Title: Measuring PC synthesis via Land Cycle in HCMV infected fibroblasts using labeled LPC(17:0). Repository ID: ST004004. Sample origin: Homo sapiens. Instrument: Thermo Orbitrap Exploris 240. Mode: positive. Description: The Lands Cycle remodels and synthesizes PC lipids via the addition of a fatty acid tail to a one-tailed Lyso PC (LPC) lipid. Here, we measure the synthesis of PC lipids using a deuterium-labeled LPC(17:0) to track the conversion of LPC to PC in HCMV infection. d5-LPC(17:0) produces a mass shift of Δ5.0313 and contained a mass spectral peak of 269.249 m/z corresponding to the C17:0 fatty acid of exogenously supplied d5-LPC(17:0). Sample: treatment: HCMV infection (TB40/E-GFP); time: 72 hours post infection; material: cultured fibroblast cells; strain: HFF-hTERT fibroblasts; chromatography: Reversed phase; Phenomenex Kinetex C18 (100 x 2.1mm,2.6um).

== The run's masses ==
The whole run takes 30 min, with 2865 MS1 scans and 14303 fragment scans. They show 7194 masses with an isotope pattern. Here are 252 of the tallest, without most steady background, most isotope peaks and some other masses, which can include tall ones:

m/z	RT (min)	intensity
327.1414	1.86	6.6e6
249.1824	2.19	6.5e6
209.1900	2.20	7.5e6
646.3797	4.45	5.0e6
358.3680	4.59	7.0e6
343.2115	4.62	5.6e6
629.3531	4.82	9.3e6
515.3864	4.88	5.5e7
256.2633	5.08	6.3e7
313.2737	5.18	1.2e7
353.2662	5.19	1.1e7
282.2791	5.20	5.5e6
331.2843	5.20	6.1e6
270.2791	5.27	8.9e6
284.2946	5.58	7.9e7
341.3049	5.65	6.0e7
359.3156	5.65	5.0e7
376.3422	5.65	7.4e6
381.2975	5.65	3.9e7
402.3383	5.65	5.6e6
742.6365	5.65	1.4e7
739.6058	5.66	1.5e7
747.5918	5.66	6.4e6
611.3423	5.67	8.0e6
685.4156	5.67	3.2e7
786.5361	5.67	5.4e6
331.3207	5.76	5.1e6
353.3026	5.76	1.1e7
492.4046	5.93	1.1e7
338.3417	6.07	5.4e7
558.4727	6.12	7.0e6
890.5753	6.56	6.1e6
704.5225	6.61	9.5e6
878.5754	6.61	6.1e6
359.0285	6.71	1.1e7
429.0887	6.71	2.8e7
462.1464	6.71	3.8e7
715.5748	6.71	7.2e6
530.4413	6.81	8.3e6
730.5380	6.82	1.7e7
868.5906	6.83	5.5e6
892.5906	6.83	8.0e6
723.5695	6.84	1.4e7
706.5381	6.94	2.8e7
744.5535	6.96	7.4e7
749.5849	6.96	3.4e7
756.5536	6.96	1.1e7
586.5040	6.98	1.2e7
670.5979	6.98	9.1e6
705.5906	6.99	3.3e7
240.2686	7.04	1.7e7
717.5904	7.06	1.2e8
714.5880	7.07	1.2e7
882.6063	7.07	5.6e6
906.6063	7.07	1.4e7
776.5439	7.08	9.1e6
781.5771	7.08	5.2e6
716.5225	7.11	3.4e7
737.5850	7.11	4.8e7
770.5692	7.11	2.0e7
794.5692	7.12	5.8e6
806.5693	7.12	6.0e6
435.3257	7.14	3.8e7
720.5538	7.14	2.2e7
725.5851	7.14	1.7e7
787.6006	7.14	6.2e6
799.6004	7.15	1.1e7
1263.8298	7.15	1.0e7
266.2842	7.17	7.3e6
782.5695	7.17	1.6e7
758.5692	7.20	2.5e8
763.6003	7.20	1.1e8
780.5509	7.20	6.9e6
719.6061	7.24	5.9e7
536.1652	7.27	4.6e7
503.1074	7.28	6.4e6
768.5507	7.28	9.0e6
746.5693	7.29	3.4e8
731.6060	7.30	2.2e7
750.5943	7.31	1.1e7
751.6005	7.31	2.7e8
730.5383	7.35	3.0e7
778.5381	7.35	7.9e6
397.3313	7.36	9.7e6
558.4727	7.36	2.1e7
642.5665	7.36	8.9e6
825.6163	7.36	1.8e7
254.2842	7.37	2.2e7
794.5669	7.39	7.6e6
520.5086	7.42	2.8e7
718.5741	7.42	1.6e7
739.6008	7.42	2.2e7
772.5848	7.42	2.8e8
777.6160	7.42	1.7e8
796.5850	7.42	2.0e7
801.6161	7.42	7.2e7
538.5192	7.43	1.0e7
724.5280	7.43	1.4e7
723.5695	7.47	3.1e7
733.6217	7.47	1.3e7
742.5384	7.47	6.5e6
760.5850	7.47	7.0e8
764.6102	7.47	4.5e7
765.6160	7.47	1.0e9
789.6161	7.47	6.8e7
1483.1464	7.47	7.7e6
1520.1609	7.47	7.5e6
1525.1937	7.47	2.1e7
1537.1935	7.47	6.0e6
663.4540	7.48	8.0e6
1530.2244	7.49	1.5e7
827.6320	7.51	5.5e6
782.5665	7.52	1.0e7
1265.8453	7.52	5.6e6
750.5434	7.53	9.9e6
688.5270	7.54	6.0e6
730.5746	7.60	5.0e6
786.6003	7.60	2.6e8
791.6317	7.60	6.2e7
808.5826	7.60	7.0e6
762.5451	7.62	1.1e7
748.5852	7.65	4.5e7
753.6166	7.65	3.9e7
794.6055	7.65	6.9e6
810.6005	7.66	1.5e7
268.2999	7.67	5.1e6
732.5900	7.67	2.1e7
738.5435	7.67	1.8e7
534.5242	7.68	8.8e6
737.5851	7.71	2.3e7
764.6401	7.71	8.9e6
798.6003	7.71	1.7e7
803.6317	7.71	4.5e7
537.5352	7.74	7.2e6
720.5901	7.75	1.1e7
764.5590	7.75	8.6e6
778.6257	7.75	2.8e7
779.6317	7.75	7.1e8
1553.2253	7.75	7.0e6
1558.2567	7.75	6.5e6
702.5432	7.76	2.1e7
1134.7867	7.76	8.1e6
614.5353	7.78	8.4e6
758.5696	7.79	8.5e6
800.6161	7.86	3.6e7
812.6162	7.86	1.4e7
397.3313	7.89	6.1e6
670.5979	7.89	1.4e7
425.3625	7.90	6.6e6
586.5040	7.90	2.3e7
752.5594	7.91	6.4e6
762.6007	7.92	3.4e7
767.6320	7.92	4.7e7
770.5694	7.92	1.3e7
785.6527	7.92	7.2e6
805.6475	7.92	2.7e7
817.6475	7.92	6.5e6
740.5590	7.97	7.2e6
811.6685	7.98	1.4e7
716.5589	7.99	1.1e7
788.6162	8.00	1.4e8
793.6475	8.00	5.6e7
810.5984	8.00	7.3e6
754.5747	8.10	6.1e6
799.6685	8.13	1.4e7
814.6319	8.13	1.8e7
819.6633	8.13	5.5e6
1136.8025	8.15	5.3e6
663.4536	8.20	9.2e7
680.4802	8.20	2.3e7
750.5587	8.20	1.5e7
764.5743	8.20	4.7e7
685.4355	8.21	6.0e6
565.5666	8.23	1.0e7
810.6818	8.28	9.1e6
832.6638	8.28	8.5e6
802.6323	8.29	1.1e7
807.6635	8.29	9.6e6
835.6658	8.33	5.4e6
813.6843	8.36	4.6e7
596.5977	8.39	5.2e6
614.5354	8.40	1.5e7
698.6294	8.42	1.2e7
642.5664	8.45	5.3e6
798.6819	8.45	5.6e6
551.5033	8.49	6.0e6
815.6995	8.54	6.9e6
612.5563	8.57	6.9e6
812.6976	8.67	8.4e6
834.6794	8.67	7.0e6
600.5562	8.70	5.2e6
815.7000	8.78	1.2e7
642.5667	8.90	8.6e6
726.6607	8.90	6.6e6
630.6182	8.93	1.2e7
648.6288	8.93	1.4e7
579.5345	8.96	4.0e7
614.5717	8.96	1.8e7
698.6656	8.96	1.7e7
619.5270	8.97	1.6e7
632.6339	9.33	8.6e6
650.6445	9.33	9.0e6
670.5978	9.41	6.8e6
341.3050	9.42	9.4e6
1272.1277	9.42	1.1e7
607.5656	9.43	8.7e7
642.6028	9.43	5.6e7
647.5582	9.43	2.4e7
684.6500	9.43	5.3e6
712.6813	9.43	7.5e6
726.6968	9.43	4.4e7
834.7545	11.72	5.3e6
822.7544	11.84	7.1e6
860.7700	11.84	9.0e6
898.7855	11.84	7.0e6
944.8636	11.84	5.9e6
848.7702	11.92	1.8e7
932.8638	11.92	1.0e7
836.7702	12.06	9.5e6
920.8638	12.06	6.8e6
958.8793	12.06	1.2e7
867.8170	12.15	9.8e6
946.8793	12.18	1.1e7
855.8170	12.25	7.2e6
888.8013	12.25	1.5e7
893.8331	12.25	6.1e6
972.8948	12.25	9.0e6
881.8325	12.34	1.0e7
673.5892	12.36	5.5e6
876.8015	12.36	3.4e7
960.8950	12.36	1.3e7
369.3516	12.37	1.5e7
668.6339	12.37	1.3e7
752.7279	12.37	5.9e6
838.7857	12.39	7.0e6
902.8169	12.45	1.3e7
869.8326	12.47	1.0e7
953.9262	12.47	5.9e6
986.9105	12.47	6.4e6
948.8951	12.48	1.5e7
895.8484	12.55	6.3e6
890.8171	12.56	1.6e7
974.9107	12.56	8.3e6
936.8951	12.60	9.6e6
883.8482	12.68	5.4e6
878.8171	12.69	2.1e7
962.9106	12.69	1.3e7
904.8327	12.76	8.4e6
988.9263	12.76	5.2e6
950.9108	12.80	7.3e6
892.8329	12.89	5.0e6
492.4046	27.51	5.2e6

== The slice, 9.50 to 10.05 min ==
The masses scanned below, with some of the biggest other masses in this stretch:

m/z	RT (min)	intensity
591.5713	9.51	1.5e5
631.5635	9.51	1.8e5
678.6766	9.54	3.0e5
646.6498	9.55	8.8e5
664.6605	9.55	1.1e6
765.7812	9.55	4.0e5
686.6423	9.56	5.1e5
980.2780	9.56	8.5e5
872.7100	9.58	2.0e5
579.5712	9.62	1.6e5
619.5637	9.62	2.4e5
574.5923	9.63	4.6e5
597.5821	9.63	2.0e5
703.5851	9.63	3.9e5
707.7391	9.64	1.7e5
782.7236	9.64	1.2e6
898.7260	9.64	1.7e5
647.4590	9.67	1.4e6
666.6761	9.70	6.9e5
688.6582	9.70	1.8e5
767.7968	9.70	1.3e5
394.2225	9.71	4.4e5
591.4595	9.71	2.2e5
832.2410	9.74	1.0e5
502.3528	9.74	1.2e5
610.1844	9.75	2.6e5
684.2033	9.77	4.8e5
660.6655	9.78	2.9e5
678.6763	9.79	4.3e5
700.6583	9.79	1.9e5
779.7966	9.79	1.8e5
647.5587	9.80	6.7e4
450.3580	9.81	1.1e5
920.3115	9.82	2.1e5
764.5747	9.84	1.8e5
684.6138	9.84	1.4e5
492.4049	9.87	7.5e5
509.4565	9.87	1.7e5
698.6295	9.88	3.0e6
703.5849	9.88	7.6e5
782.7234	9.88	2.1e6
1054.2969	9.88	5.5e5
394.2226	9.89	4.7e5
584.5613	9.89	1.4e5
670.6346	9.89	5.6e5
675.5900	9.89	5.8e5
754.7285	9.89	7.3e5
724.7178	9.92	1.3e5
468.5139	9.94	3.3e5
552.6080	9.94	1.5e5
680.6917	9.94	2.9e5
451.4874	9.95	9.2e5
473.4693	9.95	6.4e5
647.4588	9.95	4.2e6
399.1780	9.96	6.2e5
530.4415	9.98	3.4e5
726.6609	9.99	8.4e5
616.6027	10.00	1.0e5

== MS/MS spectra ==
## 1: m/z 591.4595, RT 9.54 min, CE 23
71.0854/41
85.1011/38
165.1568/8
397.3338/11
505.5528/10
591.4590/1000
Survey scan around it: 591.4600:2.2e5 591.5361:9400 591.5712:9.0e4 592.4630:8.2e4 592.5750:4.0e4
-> Ion C34H64NaO6+, likely [M+Na]+ of C34H64O6; structure open. (p = 0.82).
Fragment ions: m/z 71.0854 C5H11+; m/z 85.1011 C6H13+; m/z 591.4590 C34H64NaO6+ (precursor)

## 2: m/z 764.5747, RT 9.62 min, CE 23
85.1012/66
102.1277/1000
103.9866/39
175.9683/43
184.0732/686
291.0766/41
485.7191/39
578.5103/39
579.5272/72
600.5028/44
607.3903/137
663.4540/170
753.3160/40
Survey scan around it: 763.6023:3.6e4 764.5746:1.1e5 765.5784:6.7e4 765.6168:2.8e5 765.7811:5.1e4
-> No confident match or formula.

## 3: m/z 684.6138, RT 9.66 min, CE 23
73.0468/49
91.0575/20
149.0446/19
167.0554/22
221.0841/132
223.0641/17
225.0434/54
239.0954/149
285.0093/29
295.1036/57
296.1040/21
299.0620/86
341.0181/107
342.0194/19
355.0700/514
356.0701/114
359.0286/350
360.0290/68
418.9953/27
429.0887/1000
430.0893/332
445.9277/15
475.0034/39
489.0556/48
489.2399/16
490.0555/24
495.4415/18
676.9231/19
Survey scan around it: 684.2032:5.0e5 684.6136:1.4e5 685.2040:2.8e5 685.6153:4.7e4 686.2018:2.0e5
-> Reads as siloxane background ion. (p = 0.95) The spectrum may be mixed.

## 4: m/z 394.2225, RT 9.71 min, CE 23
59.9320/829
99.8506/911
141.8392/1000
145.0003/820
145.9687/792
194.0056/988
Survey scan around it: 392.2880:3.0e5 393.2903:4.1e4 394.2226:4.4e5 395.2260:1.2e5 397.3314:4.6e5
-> Ion formula probably C21H32NO6+. This ion alone may not settle the call.

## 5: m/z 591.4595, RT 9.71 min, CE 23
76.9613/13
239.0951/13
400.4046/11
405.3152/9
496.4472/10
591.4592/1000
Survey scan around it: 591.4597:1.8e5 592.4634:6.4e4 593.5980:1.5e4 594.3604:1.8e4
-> Ion formula probably C34H64NaO6+. This scan alone may not settle the call.

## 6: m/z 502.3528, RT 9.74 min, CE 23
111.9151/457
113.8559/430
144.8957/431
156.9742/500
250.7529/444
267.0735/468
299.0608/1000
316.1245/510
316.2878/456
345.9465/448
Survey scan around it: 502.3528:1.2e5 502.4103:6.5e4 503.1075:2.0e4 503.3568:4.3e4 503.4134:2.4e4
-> Reads as siloxane background ion. This scan alone may not settle the call. (p = 0.93)

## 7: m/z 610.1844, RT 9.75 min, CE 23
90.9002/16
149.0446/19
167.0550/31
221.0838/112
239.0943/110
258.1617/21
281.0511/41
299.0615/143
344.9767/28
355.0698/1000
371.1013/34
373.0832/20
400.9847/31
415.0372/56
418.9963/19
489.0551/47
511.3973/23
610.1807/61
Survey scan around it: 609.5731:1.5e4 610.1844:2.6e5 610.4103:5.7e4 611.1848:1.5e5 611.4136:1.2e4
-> Reads as siloxane background ion. (p = 0.95)

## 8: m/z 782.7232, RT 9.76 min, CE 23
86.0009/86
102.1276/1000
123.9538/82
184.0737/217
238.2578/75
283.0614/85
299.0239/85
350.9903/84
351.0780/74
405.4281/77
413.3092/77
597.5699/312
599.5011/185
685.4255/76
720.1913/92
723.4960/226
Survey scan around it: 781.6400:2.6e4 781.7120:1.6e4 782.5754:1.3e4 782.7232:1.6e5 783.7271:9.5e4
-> Ion formula probably C48H96NO6+. This scan alone may not settle the call. (p = 0.87)

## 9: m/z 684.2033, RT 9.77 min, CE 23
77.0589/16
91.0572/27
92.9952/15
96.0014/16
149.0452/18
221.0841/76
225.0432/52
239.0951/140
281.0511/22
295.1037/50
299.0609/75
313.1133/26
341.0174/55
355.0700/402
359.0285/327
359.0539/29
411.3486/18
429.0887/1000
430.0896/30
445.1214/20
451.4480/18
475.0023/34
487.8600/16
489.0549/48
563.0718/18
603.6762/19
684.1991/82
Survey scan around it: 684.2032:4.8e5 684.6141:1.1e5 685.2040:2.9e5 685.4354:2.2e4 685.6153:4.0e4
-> Reads as siloxane background ion. (p = 0.95)

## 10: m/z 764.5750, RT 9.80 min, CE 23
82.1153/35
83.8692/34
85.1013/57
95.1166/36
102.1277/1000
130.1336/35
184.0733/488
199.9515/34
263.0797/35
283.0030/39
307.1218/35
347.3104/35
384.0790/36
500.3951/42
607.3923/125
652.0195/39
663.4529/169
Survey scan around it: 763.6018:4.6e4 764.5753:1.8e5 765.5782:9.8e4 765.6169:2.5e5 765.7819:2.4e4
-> No annotation.

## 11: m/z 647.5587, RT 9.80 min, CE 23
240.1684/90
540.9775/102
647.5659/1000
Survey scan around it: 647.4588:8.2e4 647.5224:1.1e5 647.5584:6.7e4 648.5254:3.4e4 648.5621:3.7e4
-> Ion formula probably C39H76NaO5+. This ion alone may not settle the call. The spectrum may be mixed.

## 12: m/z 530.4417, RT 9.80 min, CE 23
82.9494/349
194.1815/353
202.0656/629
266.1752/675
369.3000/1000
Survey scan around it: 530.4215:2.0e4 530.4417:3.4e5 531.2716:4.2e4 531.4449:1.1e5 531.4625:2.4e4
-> Ion formula probably C30H60NO6+. (p = 0.89).
Fragment ions: m/z 266.1752 C15H24NO3+; m/z 369.3000 C22H41O4+

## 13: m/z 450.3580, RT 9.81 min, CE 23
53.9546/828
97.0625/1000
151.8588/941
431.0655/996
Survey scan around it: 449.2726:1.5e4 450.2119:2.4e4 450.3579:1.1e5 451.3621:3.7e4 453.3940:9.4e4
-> Ion formula probably C27H48NO4+. This scan alone may not settle the call. Some main peaks are unassigned, so the spectrum may be mixed.

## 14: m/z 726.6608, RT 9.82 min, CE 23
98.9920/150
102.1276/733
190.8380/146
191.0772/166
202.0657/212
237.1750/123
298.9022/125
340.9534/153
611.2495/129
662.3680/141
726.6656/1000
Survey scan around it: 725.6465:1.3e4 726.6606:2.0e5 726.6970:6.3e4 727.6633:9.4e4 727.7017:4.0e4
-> Ranked ion formulas (unconfirmed): C44H88NO6+, score 0.08.

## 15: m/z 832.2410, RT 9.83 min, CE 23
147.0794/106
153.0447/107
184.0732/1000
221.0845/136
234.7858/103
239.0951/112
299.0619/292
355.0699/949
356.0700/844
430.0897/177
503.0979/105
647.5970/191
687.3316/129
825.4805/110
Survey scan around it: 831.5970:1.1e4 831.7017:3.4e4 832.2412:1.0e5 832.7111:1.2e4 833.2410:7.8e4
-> Reads as siloxane background ion. This scan alone may not settle the call. (p = 0.93)

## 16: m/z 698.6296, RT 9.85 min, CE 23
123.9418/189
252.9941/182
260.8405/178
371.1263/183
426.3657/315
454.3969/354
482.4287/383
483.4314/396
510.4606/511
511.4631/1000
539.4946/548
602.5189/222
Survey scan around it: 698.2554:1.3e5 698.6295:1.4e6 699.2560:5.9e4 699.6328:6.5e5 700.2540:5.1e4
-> Ion formula C42H84NO6+; adduct and structure open. This scan alone may not settle the call.

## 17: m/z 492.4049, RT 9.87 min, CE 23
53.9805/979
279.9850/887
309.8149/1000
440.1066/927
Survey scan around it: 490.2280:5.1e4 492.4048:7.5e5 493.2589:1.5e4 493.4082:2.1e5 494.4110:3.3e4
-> Ion formula probably C30H54NO4+. This scan alone may not settle the call. Some main peaks are unassigned, so the spectrum may be mixed.

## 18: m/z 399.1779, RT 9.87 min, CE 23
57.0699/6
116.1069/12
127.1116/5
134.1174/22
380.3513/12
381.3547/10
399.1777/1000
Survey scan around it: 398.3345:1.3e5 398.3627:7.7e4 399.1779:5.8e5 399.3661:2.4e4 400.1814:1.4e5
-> Not annotated.

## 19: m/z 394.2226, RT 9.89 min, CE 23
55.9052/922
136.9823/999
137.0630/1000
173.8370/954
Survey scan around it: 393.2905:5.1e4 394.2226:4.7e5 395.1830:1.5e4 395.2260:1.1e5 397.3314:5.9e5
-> Ion formula probably C21H32NO6+. This ion alone may not settle the call.

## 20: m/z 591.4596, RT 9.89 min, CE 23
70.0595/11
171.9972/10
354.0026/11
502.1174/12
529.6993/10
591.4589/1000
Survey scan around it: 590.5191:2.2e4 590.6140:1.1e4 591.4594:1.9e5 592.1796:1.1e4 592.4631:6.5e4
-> Ion formula probably C34H64NaO6+. This scan alone may not settle the call.

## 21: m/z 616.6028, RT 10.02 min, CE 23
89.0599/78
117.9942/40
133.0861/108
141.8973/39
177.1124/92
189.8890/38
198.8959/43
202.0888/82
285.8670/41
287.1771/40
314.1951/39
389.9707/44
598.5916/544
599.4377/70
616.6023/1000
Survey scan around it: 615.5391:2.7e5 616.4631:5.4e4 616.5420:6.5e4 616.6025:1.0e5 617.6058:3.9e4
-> Mass differences fit H2O to 598.5916. The spectrum may be mixed.

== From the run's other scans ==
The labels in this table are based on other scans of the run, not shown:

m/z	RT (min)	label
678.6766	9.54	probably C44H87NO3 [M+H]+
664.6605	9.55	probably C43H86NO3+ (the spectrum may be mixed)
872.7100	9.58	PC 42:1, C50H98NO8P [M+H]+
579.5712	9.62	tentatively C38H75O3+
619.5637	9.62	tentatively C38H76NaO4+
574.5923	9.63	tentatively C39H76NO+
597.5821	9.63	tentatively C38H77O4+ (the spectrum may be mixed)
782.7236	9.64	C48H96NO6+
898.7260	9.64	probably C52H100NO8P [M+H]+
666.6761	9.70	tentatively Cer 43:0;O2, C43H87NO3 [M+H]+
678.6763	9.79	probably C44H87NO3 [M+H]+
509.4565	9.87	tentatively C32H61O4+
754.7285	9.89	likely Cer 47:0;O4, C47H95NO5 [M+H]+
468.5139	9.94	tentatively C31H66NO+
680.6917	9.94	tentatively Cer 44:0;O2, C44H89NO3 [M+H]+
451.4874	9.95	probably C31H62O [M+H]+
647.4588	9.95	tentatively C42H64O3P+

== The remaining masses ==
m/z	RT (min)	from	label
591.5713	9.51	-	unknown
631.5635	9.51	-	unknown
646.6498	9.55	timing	probably [M+H-H2O]+ of the molecule that gives 664.6605 (C43H85NO3)
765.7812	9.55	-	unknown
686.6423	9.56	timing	probably [M+Na]+ of the molecule that gives 664.6605 (C43H85NO3)
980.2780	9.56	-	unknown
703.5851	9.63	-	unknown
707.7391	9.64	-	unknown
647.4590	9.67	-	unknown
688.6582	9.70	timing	probably [M+Na]+ of the molecule that gives 666.6761 (tentatively Cer 43:0;O2)
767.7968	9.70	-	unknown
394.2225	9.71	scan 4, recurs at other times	tentatively C21H32NO6+ (perhaps background, or a peak's tail)
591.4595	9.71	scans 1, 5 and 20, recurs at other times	probably C34H64O6 [M+Na]+ (perhaps background, or a peak's tail)
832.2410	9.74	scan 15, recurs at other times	probably a siloxane background ion (perhaps background, or a peak's tail)
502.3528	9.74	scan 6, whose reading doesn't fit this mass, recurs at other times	unknown (perhaps background, or a peak's tail)
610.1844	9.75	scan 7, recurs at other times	probably a siloxane background ion (perhaps background, or a peak's tail)
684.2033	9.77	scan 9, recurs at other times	probably a siloxane background ion (perhaps background, or a peak's tail)
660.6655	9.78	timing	probably [M+H-H2O]+ of the molecule that gives 678.6763 (C44H87NO3)
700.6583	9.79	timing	probably [M+Na]+ of the molecule that gives 678.6763 (C44H87NO3)
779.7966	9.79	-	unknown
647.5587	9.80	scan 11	tentatively C39H76NaO5+ (the spectrum may be mixed)
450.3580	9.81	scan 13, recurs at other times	tentatively C27H48NO4+ (the spectrum may be mixed) (perhaps background, or a peak's tail)
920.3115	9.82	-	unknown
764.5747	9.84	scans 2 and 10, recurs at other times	unknown (perhaps background, or a peak's tail)
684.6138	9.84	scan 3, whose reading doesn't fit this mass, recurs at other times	unknown (perhaps background, or a peak's tail)
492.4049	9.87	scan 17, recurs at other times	tentatively C30H54NO4+ (the spectrum may be mixed) (perhaps background, or a peak's tail)
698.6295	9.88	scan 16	probably C42H84NO6+
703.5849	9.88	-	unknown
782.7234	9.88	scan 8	tentatively C48H96NO6+
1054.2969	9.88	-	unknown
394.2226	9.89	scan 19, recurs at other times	tentatively C21H32NO6+ (perhaps background, or a peak's tail)
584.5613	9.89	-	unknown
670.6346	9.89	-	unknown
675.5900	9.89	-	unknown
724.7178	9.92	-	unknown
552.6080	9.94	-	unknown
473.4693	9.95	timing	probably [M+Na]+ of the molecule that gives 451.4874 (C31H62O)
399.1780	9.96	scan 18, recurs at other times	unknown (perhaps background, or a peak's tail)
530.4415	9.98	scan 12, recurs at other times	tentatively C30H60NO6+ (perhaps background, or a peak's tail)
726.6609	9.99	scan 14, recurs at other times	unknown (perhaps background, or a peak's tail)
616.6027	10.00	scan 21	unknown

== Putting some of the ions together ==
- At 9.55 min, 3 masses probably come from one molecule, C43H85NO3: 664.6605 [M+H]+, 686.6423 [M+Na]+ and 646.6498 [M+H-H2O]+.
- At 9.70 min, 2 masses probably come from one molecule, tentatively Cer 43:0;O2 (C43H87NO3): 666.6761 [M+H]+ and 688.6582 [M+Na]+.
- At 9.79 min, 3 masses probably come from one molecule, C44H87NO3: 678.6763 [M+H]+, 700.6583 [M+Na]+ and 660.6655 [M+H-H2O]+.
- At 9.95 min, 2 masses probably come from one molecule, C31H62O: 451.4874 [M+H]+ and 473.4693 [M+Na]+.